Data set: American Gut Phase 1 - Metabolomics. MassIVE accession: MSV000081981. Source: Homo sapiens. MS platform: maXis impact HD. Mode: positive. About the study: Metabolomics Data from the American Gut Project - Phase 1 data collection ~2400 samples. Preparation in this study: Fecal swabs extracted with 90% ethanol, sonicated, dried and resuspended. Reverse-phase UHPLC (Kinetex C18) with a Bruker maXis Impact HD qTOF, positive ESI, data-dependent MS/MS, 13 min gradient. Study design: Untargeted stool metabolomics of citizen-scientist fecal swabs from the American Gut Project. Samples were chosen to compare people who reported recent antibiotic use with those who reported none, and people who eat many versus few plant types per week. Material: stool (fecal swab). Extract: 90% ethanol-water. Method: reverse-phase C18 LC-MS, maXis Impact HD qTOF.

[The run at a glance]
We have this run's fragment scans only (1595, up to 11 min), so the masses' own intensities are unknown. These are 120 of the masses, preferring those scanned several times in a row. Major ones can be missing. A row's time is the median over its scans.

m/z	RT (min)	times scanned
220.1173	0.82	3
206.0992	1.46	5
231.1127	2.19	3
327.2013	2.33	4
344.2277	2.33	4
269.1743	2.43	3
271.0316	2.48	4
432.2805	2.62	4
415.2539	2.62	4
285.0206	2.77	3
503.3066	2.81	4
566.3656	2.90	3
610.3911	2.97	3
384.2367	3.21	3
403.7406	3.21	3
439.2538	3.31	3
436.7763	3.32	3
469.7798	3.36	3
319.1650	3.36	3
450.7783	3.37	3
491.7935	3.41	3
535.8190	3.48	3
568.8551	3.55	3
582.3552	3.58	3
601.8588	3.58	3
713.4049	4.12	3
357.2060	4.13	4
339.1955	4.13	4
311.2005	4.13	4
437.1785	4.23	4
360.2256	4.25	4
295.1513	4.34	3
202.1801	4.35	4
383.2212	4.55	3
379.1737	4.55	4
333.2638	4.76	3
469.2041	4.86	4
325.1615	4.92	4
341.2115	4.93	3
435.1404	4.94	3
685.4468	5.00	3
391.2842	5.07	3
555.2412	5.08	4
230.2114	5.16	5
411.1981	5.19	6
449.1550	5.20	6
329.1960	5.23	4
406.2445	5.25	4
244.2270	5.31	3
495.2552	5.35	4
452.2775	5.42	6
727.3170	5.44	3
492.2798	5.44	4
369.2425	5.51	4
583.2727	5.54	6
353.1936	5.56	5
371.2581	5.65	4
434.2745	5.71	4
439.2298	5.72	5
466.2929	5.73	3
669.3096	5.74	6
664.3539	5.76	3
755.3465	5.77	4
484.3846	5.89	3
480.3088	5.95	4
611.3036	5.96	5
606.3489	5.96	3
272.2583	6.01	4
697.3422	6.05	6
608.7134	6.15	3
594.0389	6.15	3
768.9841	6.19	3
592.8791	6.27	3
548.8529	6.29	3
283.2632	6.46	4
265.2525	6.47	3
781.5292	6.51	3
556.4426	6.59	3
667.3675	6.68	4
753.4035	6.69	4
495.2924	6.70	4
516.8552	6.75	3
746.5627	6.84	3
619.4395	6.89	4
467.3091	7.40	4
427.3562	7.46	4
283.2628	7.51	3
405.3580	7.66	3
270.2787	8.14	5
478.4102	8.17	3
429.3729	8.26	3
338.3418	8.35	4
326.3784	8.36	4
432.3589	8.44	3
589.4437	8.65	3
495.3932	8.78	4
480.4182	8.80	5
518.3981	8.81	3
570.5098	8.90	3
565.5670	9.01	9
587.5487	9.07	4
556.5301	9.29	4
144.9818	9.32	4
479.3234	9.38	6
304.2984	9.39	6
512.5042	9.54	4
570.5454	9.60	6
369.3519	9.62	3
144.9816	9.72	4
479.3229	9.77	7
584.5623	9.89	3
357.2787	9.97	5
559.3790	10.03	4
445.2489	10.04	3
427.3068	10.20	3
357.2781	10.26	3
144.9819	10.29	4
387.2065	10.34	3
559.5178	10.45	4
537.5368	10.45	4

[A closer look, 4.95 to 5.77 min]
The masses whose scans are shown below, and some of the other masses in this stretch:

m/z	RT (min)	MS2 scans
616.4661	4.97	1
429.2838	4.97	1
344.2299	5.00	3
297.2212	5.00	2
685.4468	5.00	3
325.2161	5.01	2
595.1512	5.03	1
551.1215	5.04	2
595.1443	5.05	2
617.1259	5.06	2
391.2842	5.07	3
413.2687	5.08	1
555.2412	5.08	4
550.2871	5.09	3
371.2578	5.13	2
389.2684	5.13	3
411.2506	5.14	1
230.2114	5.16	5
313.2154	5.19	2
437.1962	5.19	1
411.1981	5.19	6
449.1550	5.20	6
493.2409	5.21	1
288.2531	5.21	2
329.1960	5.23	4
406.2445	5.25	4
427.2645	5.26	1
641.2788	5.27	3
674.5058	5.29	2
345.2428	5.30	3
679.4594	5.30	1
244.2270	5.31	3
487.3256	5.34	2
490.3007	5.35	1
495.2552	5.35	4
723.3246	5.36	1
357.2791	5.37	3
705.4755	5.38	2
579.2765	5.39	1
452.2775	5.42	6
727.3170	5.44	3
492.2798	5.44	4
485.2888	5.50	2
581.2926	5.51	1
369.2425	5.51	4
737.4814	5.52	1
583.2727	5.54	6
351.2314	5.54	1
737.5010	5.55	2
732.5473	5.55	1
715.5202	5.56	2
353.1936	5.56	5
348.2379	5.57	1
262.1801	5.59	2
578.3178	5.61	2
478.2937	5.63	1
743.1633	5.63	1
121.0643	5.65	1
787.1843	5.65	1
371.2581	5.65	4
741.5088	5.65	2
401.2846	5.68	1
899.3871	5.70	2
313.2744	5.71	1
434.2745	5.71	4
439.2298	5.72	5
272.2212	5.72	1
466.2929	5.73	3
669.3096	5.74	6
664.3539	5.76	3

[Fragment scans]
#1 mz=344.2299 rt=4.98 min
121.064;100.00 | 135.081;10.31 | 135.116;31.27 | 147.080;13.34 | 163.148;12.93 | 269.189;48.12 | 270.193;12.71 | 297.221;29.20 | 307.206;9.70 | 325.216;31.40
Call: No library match. No formula scored well. Fragments with one fitting formula: 163.148 C12H19+, 135.116 C10H15+, 135.081 C9H11O+.

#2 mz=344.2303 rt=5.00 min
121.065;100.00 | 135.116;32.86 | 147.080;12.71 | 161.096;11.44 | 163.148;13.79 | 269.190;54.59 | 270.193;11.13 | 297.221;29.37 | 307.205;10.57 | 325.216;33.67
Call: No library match. No formula scored well. Fragments with one fitting formula: 163.148 C12H19+, 135.116 C10H15+.

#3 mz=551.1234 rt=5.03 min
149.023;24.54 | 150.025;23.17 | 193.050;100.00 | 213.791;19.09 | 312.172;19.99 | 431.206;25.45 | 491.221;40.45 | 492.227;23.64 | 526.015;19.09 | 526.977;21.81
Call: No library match. No formula scored well.

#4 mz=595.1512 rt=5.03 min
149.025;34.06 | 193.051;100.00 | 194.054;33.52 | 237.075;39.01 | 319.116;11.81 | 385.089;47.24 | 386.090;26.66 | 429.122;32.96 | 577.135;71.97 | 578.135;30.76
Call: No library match. No formula scored well.

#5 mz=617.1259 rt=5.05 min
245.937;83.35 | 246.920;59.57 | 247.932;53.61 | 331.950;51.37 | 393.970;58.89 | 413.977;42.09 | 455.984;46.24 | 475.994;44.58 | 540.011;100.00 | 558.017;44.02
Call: The ion is C30H26NaO13+. This ion alone may not settle the call. Some main peaks are unassigned, so the spectrum may be mixed.

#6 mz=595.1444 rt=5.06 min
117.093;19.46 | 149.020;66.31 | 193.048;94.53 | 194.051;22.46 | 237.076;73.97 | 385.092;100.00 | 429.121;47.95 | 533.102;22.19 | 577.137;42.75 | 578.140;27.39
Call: Ion C30H27O13+, likely [M+H]+ of C30H26O13; structure open. A better scan would help confirm this. Estimated probability 0.73.
Possible structures for C30H26O13 [M+H]+ (probability): 0.39 O=C(O)c1ccc(C(=O)OCCOC(=O)c2ccc(C(=O)OCCOC(=O)c3ccc(C(=O)OCCO)cc3)cc2)cc1; 0.03 O=C(O)c1ccc(C(=O)OCCOCCOCCOC(=O)c2ccc(C(=O)OC(=O)c3cccc(C(=O)O)c3)cc2)cc1; 0.58 other

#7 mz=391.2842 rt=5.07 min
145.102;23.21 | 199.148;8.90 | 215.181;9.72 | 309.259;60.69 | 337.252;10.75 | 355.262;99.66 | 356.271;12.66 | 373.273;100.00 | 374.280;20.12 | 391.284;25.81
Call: Assigned product ions: 373.273 C24H37O3+, 355.262 C24H35O2+, 145.102 C11H13+. [M+H]+ of C24H38O4; best candidate, uncertain: 12-Ketolithocholic acid, CC(CCC(=O)O)C1CCC2C3CCC4CC(O)CCC4(C)C3CC(=O)C12C. Estimated probability 0.58. Class: Steroids and steroid derivatives.
Possible structures for C24H38O4 [M+H]+ (probability): 0.58 12-Ketolithocholic acid, CC(CCC(=O)O)C1CCC2C3CCC4CC(O)CCC4(C)C3CC(=O)C12C; 0.07 CC(CCC(=O)O)C1CCC2C3CCC4CCCCC4(C)C3C(=O)C(O)C12C; 0.04 3beta-Hydroxy-11-oxo-5beta-cholan-24-oic Acid, CC(CCC(=O)O)C1CCC2C3CCC4CC(O)CCC4(C)C3C(=O)CC12C; 0.04 3a,7k-chenodeoxy-cholic-acid, CC(CCC(=O)O)C1CCC2C3C(=O)CC4CC(O)CCC4(C)C3CCC12C; 0.04 7beta-Hydroxy-12-oxo-5beta-cholan-24-oic Acid, CC(CCC(=O)O)C1CCC2C3C(O)CC4CCCCC4(C)C3CC(=O)C12C; 0.23 other

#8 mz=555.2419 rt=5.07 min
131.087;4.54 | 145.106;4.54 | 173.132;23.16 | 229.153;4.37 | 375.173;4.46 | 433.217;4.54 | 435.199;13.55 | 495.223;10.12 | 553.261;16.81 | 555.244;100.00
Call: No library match. No formula scored well. Fragments with one fitting formula: 173.132 C13H17+.

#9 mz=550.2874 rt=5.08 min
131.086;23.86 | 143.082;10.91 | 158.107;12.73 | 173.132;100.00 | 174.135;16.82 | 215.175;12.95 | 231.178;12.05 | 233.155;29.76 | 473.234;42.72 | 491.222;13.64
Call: Best ion formula, uncertain: C25H44NO12+. A better scan would help confirm this. Estimated probability 0.88.

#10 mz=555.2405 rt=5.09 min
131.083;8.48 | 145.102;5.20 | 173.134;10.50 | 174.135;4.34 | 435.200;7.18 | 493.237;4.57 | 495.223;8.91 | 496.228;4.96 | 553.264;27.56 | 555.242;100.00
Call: Assigned ions: 495.223 C25H35O10+, 493.237 C24H38NaO9+. Best ion formula, uncertain: C25H40NaO12+.

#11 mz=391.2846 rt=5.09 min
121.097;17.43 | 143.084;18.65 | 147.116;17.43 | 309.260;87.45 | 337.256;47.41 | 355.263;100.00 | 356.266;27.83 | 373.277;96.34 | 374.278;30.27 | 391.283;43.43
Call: Assigned ions: 355.263 C24H35O2+, 147.116 C11H15+, 143.084 C11H11+. The ion is C24H39O4+.

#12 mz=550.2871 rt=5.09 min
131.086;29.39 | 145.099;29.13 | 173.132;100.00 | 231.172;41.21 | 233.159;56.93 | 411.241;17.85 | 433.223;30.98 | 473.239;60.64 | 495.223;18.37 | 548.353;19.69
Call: Best ion formula, uncertain: C25H44NO12+. A better scan would help confirm this. Estimated probability 0.87.

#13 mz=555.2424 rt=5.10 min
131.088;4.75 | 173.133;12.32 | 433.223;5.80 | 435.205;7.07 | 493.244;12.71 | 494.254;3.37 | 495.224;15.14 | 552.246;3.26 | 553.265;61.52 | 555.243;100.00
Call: Best ion formula, uncertain: C25H40NaO12+. A better scan would help confirm this.

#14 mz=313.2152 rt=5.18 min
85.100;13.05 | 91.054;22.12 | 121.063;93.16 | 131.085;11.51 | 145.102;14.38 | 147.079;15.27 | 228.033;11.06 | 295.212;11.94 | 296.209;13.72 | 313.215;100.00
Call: Assigned product ions: 147.079 C10H11O+, 131.085 C10H11+, 121.063 C8H9O+, 91.054 C7H7+. The ion is C21H29O2+. Estimated probability 0.97.
Possible structures for C21H28O2 [M+H]+ (probability): 0.24 Delta(1)-progesterone, CC(=O)C1CCC2C3CCC4=CC(=O)C=CC4(C)C3CCC12C; 0.09 15beta-hydroxypregna-1,4,20-trien-3-one, C=CC1CC(O)C2C3CCC4=CC(=O)C=CC4(C)C3CCC12C; 0.09 CCCC12CCC3C(CCC4=CC(=O)C=CC43C)C1CCC2=O; 0.08 18-hydroxypregna-1,4,20-trien-3-one, C=CC1CCC2C3CCC4=CC(=O)C=CC4(C)C3CCC12CO; 0.50 other

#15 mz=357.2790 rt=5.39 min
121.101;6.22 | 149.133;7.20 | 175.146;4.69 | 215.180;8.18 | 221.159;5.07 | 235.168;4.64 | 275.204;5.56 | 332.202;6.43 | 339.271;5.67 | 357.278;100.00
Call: The ion is C24H37O2+.

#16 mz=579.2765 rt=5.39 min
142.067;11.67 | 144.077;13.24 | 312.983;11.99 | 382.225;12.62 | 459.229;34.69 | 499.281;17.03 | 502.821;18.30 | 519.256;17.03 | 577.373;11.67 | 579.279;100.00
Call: Best ion formula, uncertain: C28H44NaO11+. A better scan would help confirm this.

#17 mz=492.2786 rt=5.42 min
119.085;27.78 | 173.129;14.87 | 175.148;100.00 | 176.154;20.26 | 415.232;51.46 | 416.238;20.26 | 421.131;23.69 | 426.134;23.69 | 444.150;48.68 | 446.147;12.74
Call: Ion C23H42NO10+, likely [M+NH4]+ of C23H38O10; structure open. A better scan would help confirm this. Estimated probability 0.87.

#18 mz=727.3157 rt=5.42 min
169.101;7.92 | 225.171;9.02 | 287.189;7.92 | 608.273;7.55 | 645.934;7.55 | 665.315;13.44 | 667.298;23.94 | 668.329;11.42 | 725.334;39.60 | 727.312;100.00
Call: Best ion formula, uncertain: C33H52NaO16+. A better scan would help confirm this.

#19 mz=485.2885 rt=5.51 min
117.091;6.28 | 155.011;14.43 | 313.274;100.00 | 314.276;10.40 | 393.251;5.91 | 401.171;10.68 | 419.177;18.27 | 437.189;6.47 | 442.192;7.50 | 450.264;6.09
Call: Fragments: 313.274 C19H37O3+, 117.091 C6H13O2+. Probably LPG 16:0, C22H45O9P, as [M+H]+. Estimated probability 0.75.

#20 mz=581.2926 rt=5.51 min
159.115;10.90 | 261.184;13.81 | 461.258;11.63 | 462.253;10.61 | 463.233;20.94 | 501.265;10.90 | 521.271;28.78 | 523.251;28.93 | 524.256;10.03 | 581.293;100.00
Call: Best ion formula, uncertain: C28H46NaO11+. A better scan would help confirm this.

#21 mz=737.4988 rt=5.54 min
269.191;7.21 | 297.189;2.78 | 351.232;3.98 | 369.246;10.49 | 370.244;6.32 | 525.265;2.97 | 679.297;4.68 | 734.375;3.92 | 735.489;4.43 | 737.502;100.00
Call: Best ion formula, uncertain: C36H74NaO13+. This ion alone may not settle the call.

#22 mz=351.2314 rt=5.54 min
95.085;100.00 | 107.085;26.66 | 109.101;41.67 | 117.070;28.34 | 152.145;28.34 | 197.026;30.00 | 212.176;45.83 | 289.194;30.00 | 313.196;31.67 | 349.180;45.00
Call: Fragments: 289.194 C22H25+, 117.070 C9H9+, 109.101 C8H13+, 107.085 C8H11+, 95.085 C7H11+. Best ion formula, uncertain: C24H31O2+.

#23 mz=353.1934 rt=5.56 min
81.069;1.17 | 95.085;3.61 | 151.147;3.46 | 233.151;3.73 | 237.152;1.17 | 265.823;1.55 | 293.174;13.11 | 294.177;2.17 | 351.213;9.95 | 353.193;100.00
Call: The ion is C17H30NaO6+. A better scan would help confirm this. Estimated probability 0.92.

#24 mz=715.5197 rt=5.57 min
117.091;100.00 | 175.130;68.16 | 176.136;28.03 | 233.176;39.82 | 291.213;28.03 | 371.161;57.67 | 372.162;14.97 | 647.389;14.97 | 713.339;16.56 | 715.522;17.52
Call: Ion C36H75O13+, likely [M+H]+ of C36H74O13; structure open.

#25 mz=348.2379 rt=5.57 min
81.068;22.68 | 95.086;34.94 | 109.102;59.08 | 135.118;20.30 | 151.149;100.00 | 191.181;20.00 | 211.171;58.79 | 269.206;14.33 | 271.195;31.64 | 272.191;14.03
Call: The ion is C17H34NO6+. A better scan would help confirm this.

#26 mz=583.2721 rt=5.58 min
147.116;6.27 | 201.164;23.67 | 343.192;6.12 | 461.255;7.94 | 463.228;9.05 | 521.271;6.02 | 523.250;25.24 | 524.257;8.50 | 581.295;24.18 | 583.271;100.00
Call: Fragments: 521.271 C26H42NaO9+, 463.228 C23H36NaO8+, 461.255 C19H41O12+, 201.164 C15H21+, 147.116 C11H15+. Ion C27H44NaO12+, likely [M+Na]+ of C27H44O12; structure open. Estimated probability 0.71.

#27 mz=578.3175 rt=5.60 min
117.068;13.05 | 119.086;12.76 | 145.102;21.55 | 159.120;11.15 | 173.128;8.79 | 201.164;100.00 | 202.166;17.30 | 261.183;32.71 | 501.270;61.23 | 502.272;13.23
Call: Elutes with scan 26, and the two masses fit one molecule, C27H44O12, as [M+Na]+ there and [M+NH4]+ here. That would make the ion C27H48NO12+.

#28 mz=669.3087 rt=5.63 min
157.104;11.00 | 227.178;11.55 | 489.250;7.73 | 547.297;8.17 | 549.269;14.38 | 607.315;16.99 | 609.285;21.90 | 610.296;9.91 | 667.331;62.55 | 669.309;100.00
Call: Best ion formula, uncertain: C31H50NaO14+. A better scan would help confirm this.

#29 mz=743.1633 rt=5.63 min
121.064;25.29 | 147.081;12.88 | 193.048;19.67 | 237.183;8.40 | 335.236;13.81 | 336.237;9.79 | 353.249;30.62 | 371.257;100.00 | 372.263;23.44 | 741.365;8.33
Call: Best ion formula, uncertain: C38H31O16+. A better scan would help confirm this. Some main peaks are unassigned, so the spectrum may be mixed.

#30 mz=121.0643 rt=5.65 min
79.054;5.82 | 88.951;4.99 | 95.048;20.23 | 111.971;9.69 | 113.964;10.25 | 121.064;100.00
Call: Best ion formula, uncertain: C8H9O+. Possibly formed in the source.

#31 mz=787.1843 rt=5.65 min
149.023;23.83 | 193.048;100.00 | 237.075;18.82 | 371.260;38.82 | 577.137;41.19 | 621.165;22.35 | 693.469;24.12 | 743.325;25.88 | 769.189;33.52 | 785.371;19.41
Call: Assigned product ions: 193.048 C10H9O4+, 149.023 C8H5O3+. Best ion formula, uncertain: C40H35O17+.

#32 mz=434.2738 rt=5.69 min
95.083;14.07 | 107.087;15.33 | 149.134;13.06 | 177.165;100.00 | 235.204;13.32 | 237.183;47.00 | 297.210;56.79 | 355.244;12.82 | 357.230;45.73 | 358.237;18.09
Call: Best ion formula, uncertain: C21H40NO8+. A better scan would help confirm this.

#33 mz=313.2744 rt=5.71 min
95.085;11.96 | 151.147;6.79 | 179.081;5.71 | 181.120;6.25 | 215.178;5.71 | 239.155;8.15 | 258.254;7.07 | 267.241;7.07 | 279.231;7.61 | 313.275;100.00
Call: Fragment formulas: 279.231 C18H31O2+, 151.147 C11H19+, 95.085 C7H11+. Best ion formula, uncertain: C19H37O3+.

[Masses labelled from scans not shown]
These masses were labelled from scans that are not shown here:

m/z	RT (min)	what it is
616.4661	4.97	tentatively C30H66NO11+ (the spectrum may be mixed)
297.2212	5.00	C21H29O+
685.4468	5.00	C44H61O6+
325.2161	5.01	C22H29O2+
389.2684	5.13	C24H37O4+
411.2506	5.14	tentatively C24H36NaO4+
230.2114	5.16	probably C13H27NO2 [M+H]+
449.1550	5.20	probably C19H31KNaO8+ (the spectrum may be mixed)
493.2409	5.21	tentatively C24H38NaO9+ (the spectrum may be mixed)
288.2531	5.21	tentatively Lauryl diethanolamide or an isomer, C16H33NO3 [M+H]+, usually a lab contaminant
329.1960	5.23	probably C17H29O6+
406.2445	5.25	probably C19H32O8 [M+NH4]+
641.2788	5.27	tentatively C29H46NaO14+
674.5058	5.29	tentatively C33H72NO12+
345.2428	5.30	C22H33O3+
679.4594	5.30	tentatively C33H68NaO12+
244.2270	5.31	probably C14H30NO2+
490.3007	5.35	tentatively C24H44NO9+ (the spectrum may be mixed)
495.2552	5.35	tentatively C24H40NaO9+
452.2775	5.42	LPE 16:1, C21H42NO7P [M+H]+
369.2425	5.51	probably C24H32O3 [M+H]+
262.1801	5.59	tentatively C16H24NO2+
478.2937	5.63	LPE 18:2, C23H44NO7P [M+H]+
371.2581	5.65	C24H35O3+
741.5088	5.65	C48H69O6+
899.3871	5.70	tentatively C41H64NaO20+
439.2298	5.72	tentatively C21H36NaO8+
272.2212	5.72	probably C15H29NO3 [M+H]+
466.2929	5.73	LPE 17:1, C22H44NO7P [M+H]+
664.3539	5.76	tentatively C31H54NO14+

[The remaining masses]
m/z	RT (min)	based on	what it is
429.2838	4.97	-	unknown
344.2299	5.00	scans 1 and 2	unknown
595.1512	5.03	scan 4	unknown
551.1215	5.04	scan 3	unknown
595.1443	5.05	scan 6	probably C30H26O13 [M+H]+
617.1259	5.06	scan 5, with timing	probably [M+Na]+ of the molecule that gives 595.1443 (C30H26O13)
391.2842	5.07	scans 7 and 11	tentatively 12-Ketolithocholic acid, C24H38O4 [M+H]+
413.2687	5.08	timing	probably [M+Na]+ of the molecule that gives 391.2842 (tentatively 12-Ketolithocholic acid)
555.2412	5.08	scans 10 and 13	tentatively C25H40NaO12+
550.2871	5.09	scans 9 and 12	tentatively C25H44NO12+
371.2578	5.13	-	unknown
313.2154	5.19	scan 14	C21H29O2+
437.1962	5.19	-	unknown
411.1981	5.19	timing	probably [M+Na]+ of the molecule that gives 406.2445 (C19H32O8)
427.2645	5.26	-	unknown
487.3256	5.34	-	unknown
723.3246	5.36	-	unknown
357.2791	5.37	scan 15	probably C24H37O2+
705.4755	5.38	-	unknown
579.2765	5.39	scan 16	tentatively C28H44NaO11+
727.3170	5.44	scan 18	tentatively C33H52NaO16+
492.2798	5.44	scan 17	probably C23H38O10 [M+NH4]+
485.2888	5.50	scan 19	likely LPG 16:0, C22H45O9P [M+H]+
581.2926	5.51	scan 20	tentatively C28H46NaO11+
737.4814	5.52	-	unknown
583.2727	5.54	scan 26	probably C27H44O12 [M+Na]+
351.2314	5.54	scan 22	tentatively C24H31O2+
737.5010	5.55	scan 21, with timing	probably [M+Na]+ of the molecule that gives 715.5202 (C36H74O13)
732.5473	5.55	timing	probably [M+NH4]+ of the molecule that gives 715.5202 (C36H74O13)
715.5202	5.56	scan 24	probably C36H74O13 [M+H]+
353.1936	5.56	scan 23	probably C17H30NaO6+
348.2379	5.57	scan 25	probably C17H34NO6+
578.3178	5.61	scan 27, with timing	probably [M+NH4]+ of the molecule that gives 583.2727 (C27H44O12)
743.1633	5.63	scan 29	tentatively C38H31O16+ (the spectrum may be mixed)
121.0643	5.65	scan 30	tentatively C8H9O+
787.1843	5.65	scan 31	tentatively C40H35O17+
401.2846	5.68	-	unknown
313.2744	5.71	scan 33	tentatively C19H37O3+
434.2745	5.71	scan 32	tentatively C21H40NO8+
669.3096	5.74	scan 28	tentatively C31H50NaO14+

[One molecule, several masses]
- At 5.05 min, 2 masses probably come from one molecule, C30H26O13: 595.1443 [M+H]+ and 617.1259 [M+Na]+.
- At 5.07 min, 2 masses probably come from one molecule, tentatively 12-Ketolithocholic acid (C24H38O4): 391.2842 [M+H]+ and 413.2687 [M+Na]+.
- At 5.25 min, 2 masses probably come from one molecule, C19H32O8: 406.2445 [M+NH4]+ and 411.1981 [M+Na]+.
- At 5.54 min, 2 masses probably come from one molecule, C27H44O12: 583.2727 [M+Na]+ and 578.3178 [M+NH4]+.
- At 5.56 min, 3 masses probably come from one molecule, C36H74O13: 715.5202 [M+H]+, 737.5010 [M+Na]+ and 732.5473 [M+NH4]+.